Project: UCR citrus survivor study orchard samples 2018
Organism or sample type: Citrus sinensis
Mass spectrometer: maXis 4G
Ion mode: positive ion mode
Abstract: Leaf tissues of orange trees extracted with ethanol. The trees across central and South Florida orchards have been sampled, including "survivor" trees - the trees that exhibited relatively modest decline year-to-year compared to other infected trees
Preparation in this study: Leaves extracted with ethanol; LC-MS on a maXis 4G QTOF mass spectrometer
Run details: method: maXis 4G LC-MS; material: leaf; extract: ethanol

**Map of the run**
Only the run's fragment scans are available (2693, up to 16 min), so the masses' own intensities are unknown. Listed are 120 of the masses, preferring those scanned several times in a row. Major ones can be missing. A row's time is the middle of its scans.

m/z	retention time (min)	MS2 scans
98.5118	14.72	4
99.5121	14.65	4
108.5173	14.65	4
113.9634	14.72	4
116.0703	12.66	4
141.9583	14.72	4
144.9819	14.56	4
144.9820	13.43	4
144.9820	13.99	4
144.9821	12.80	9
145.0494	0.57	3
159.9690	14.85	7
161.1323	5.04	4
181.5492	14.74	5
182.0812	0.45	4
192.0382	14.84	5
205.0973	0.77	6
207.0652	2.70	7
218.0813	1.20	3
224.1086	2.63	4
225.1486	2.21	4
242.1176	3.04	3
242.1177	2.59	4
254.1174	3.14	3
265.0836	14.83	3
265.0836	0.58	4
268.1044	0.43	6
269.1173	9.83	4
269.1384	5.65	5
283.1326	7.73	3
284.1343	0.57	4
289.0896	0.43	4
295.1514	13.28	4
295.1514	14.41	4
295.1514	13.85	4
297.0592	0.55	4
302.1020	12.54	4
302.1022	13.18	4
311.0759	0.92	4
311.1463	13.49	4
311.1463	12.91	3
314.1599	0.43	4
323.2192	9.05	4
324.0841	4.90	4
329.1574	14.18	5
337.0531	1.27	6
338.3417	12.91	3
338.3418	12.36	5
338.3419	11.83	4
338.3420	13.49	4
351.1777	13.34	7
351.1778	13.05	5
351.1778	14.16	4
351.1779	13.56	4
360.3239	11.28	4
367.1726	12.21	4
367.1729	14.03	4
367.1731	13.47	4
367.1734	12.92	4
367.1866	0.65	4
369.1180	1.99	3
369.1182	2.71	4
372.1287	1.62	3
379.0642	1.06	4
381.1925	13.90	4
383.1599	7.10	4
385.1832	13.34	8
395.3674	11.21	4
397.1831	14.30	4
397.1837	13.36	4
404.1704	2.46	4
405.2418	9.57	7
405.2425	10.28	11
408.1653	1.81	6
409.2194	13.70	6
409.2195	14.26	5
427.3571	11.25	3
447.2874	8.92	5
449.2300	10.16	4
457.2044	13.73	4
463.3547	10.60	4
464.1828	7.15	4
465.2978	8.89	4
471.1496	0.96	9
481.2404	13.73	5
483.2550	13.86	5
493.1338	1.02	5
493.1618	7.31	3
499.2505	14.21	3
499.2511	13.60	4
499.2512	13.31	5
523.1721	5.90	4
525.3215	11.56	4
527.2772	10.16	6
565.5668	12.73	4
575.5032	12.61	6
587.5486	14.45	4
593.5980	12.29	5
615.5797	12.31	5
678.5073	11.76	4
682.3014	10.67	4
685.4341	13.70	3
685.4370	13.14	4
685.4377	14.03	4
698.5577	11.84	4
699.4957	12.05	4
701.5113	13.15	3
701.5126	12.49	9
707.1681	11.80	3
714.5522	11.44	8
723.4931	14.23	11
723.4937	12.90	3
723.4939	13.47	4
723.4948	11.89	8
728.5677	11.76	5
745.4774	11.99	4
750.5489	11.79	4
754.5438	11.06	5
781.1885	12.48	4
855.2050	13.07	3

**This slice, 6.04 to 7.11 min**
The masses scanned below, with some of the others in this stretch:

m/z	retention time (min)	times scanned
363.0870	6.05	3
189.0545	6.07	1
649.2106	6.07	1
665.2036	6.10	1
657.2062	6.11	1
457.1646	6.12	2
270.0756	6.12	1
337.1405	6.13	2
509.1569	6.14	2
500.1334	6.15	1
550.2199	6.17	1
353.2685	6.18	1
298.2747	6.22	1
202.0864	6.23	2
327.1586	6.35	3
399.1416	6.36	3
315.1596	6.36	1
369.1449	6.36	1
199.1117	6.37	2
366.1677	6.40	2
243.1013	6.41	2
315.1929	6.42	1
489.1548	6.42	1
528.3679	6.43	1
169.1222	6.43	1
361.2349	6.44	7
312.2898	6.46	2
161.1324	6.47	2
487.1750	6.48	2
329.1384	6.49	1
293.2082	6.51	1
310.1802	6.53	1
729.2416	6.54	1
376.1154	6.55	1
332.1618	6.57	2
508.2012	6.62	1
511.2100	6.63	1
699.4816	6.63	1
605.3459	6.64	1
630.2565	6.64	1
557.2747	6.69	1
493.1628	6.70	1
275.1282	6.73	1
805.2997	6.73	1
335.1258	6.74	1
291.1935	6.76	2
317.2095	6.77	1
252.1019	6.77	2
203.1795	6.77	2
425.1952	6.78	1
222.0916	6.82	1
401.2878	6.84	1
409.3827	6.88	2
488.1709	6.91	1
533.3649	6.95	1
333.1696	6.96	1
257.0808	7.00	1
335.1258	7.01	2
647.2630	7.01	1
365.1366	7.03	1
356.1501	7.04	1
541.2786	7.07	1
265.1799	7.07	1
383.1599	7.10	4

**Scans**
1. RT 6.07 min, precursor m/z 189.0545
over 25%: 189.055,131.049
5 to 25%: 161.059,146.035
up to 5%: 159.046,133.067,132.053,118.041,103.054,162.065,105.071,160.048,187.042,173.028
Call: The ion is C11H9O3+. Estimated probability 1.00.

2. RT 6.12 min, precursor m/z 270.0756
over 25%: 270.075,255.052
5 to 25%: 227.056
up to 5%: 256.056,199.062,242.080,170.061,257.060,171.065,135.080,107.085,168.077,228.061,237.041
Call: The ion is C15H12NO4+. Estimated probability 1.00.

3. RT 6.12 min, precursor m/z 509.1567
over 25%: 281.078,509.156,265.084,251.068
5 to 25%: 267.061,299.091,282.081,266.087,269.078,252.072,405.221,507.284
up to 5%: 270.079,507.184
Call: Assigned product ions: 281.078 C15H14NaO4+, 265.084 C15H14NaO3+, 251.068 C14H12NaO3+. C29H26NaO7+; most likely C29H26O7 as [M+Na]+. No structure assigned. Estimated probability 0.92. Likely class: Coumarins and derivatives.

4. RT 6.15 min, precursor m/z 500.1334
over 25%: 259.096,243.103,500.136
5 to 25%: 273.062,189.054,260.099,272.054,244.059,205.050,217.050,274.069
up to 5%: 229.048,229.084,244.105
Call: Assigned product ions: 272.054 C14H10NO5+, 259.096 C15H15O4+, 189.054 C11H9O3+. C28H22NO8+; most likely C28H21NO8 as [M+H]+. No structure assigned. Estimated probability 0.94. Likely class: Quinolines and derivatives.
Chance of each structure for C28H21NO8 [M+H]+: 0.06 COc1cc(O)c2c(=O)c3ccc(O)c(OC4=CC(C)(C)Oc5ccc6ccc(=O)oc6c54)c3[nH]c2c1 (in silico) | 0.04 Cn1c2cc(O)cc(O)c2c(=O)c2ccc3c(c21)OCC(C)(C=Cc1c(O)ccc2ccc(=O)oc12)O3 (in silico) | 0.90 other

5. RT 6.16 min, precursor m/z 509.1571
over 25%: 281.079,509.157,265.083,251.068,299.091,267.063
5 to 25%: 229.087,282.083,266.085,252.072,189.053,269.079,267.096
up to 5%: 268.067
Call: Fragments: 281.079 C15H14NaO4+, 265.083 C15H14NaO3+. C29H26NaO7+; most likely C29H26O7 as [M+Na]+. No structure assigned. Estimated probability 0.91. Likely class: Coumarins and derivatives.

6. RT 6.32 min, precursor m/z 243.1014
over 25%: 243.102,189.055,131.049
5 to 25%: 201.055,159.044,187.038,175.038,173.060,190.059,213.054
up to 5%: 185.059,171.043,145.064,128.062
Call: Assigned product ions: 201.055 C12H9O3+, 189.055 C11H9O3+, 159.044 C10H7O2+, 131.049 C9H7O+. The ion is C15H15O3+. Estimated probability 1.00. Likely class: Coumarins and derivatives.

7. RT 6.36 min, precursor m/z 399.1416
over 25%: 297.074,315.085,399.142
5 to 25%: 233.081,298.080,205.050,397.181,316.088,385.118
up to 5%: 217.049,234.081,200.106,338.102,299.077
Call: Peaks explained: 233.081 C13H13O4+, 217.049 C12H9O4+, 205.050 C11H9O4+. C20H24NaO7+; most likely C20H24O7 as [M+Na]+. No structure assigned. Estimated probability 0.97. Likely class: Coumarins and derivatives.

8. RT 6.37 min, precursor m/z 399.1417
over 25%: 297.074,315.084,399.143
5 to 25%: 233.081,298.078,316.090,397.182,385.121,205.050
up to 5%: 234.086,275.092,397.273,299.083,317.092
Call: Assigned product ions: 297.074 C17H13O5+, 233.081 C13H13O4+. C20H24NaO7+; most likely C20H24O7 as [M+Na]+. No structure assigned. Estimated probability 0.98. Likely class: Coumarins and derivatives.

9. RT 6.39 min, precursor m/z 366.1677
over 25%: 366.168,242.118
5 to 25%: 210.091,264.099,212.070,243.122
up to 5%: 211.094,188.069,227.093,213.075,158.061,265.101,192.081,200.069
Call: Fragments: 242.118 C15H16NO2+, 210.091 C14H12NO+. C20H25NNaO4+; most likely C20H25NO4 as [M+Na]+. No structure assigned. Estimated probability 0.92. Likely class: Quinolines and derivatives.

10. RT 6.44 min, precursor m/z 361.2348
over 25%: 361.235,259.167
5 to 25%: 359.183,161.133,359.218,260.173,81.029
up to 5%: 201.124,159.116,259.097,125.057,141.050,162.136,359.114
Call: Peaks explained: 259.167 C15H24NaO2+, 201.124 C12H18NaO+, 161.133 C12H17+, 159.116 C12H15+. C20H34NaO4+; most likely C20H34O4 as [M+Na]+. No structure assigned. Estimated probability 0.93. Likely class: Prenol lipids.

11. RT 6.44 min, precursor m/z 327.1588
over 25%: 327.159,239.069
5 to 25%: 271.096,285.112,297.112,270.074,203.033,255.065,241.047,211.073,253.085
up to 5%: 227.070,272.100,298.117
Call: C20H23O4+; most likely C20H22O4 as [M+H]+. No structure assigned. Estimated probability 0.96.
Chance of each structure for C20H22O4 [M+H]+: 0.29 Dentatin, C=CC(C)(C)c1c2c(c(OC)c3ccc(=O)oc13)C=CC(C)(C)O2 | 0.17 C=CC(C)(C)c1c(OC)c2c(c3ccc(=O)oc13)OC(C)(C)C=C2 | 0.54 other

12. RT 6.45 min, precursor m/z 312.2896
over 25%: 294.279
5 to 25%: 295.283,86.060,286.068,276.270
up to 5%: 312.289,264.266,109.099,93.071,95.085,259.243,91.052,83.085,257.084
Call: The ion is C19H38NO2+. Another ion of the same compound would help confirm this. Estimated probability 0.93.

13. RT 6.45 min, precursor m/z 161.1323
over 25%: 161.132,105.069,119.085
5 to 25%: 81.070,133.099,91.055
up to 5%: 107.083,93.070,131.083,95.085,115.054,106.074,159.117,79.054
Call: Fragment formulas: 119.085 C9H11+, 105.069 C8H9+. The ion is C12H17+. Estimated probability 0.99.

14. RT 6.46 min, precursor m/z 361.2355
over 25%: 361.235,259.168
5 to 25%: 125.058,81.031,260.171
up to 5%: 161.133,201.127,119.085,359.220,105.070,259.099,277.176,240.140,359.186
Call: Fragment formulas: 277.176 C15H26NaO3+, 259.168 C17H23O2+, 161.133 C12H17+, 119.085 C9H11+, 105.070 C8H9+, 81.031 C3H6NaO+. C20H34NaO4+; most likely C20H34O4 as [M+Na]+. No structure assigned. Estimated probability 0.97. Likely class: Prenol lipids.

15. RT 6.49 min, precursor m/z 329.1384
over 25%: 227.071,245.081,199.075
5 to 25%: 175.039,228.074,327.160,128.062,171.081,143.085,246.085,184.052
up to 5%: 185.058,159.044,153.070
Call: Peaks explained: 245.081 C14H13O4+, 227.071 C14H11O3+, 199.075 C13H11O2+, 175.039 C10H7O3+, 171.081 C12H11O+, 143.085 C11H11+. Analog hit: Lasepitin | CC=C(C)C(=O)OC1c2c(ccc3ccc(=O)oc23)OC(C)(C)C1O | [M+H-H2O]+ | delta +2.0157 | +H2. That gives C19H21O5+. The link is tentative.

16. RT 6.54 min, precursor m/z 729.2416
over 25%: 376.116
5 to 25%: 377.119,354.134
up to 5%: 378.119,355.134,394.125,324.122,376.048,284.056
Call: The ion is C40H38N2NaO10+. Estimated probability 0.92.

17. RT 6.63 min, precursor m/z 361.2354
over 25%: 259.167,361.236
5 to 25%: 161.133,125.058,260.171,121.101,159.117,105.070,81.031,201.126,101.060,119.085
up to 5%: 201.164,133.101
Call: Fragment formulas: 259.167 C15H24NaO2+, 161.133 C12H17+. C20H34NaO4+; most likely C20H34O4 as [M+Na]+. No structure assigned. Estimated probability 0.96. Likely class: Prenol lipids.

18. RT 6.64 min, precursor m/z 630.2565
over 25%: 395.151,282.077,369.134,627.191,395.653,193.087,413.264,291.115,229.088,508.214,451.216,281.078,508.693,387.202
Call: Unknown.

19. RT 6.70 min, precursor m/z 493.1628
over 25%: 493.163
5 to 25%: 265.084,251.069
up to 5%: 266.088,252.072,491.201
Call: C29H26NaO6+; most likely C29H26O6 as [M+Na]+. No structure assigned. Estimated probability 0.82. Likely class: Coumarins and derivatives.

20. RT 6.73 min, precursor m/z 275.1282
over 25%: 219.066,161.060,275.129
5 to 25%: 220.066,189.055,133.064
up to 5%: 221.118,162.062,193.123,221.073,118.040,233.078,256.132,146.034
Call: Assigned product ions: 219.066 C12H11O4+, 189.055 C11H9O3+, 161.060 C10H9O2+, 133.064 C9H9O+. C16H19O4+; most likely C16H18O4 as [M+H]+. No structure assigned. Estimated probability 0.91. Likely class: Coumarins and derivatives.
Chance of each structure for C16H18O4 [M+H]+: 0.12 Coumurrayin, COc1cc(OC)c2ccc(=O)oc2c1CC=C(C)C | 0.88 other

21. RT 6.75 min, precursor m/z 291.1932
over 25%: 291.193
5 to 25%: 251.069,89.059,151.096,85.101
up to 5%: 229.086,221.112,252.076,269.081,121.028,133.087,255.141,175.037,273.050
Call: Low-mass fragments fit 151.096 C6H15O4+, 89.059 C4H9O2+, 85.101 C6H13+. Often a marker: 89.059 (polyethylene glycol unit); isomers are possible.

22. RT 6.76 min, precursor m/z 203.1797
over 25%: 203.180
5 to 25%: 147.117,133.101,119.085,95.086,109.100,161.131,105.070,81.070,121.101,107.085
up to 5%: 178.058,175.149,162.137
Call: Fragments: 147.117 C11H15+, 133.101 C10H13+, 119.085 C9H11+, 95.086 C7H11+. The ion is C15H23+. Estimated probability 1.00.

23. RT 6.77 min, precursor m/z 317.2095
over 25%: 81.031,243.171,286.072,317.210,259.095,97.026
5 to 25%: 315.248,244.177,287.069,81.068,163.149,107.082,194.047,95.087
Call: Best ion formula, uncertain: C20H29O3+. Some main peaks are unassigned, so the spectrum may be mixed.

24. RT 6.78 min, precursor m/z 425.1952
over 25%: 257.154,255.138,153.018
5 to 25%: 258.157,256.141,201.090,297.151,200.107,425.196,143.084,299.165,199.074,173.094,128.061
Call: C25H29O6+; most likely C25H28O6 as [M+H]+. No structure assigned. Estimated probability 0.93.
Chance of each structure for C25H28O6 [M+H]+: 0.27 Sigmoidin A, CC(C)=CCc1cc(C2CC(=O)c3c(O)cc(O)cc3O2)c(CC=C(C)C)c(O)c1O | 0.08 C=C(C)CCc1cc(C=CC(=O)c2c(O)cc(O)cc2O)c(CCC(=C)C)c(O)c1O | 0.65 other

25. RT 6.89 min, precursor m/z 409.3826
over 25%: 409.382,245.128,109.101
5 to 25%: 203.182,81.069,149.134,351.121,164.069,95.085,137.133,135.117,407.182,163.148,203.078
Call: Fragment formulas: 137.133 C10H17+, 109.101 C8H13+, 95.085 C7H11+, 81.069 C6H9+. Best ion formula, uncertain: C30H49+.

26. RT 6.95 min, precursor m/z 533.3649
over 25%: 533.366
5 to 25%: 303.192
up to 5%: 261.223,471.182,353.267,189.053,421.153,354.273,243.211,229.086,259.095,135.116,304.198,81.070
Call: Low-mass fragments fit 81.070 C6H9+.

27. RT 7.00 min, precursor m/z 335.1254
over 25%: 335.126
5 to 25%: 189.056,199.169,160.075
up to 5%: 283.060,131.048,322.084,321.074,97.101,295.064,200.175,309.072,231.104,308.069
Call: Probably not a sample metabolite as such: calcium adduct ion, CaC13H24N2O4Na+. Estimated probability 0.51.

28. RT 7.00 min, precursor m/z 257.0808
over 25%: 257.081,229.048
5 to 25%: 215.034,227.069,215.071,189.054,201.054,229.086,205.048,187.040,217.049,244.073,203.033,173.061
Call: Fragment formulas: 229.048 C13H9O4+, 227.069 C14H11O3+, 215.071 C13H11O3+, 215.034 C12H7O4+. The ion is C15H13O4+. Estimated probability 1.00.

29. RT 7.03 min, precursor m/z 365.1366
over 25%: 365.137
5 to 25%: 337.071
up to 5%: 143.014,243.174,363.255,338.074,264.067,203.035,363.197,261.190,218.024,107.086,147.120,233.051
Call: The ion is C20H22NaO5+. Another ion of the same compound would help confirm this.

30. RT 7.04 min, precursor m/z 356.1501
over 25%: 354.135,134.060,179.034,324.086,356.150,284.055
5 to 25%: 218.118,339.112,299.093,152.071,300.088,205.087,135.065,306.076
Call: Likely metal adduct ion. Estimated probability 0.51.

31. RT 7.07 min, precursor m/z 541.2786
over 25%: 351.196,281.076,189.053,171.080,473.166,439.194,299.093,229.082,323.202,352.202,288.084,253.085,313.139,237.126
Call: Unassigned.

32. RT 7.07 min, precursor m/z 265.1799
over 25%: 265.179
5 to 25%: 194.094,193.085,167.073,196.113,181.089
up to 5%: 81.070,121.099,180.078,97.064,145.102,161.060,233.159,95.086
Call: Fragment formulas: 193.085 C11H13O3+, 97.064 C6H9O+, 81.070 C6H9+. Best ion formula, uncertain: C16H25O3+.

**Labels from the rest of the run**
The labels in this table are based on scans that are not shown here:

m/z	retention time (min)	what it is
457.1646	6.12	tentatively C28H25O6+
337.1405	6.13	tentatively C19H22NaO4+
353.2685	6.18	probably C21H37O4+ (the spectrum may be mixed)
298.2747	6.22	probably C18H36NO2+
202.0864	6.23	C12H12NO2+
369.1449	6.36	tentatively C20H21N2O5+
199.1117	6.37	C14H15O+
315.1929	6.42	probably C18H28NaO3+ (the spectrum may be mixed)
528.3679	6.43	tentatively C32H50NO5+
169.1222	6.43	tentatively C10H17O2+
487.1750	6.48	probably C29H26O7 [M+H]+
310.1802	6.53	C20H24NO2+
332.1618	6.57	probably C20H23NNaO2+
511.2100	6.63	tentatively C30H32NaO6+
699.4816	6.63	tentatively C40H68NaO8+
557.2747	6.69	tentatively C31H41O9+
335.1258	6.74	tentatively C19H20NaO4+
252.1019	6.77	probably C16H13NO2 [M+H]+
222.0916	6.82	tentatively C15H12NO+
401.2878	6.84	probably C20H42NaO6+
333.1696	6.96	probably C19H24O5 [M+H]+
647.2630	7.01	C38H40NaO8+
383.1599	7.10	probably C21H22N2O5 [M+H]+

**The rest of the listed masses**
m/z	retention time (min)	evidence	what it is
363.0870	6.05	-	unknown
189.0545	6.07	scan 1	C11H9O3+
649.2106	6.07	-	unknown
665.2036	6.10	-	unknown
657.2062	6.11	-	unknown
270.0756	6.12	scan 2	C15H12NO4+
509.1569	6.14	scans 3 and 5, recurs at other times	probably C29H26O7 [M+Na]+ (perhaps background, or a peak's tail)
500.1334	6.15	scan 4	probably C28H21NO8 [M+H]+
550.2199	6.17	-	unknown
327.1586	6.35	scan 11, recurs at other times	probably C20H22O4 [M+H]+ (perhaps background, or a peak's tail)
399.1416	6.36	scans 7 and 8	probably C20H24O7 [M+Na]+
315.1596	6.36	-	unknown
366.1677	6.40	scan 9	probably C20H25NO4 [M+Na]+
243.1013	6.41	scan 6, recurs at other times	C15H15O3+ (perhaps background, or a peak's tail)
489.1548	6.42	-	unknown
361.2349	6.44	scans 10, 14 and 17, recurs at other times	probably C20H34O4 [M+Na]+ (perhaps background, or a peak's tail)
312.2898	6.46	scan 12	probably C19H38NO2+
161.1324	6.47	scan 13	C12H17+
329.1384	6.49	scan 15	C19H21O5+
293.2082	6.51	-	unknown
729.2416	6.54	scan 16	C40H38N2NaO10+
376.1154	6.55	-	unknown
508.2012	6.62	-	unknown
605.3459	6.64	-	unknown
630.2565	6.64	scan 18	unknown
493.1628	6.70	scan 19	probably C29H26O6 [M+Na]+
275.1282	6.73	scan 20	probably C16H18O4 [M+H]+
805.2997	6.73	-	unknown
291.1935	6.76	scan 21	unknown
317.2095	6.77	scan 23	tentatively C20H29O3+ (the spectrum may be mixed)
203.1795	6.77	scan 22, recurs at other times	C15H23+ (perhaps background, or a peak's tail)
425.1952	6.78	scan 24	probably C25H28O6 [M+H]+
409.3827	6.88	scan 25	tentatively C30H49+
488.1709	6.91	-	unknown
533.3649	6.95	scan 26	unknown
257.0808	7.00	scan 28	C15H13O4+
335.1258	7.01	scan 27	probably a calcium adduct ion
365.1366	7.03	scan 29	probably C20H22NaO5+
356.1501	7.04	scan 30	probably a metal adduct ion
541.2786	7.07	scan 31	unknown
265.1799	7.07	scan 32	tentatively C16H25O3+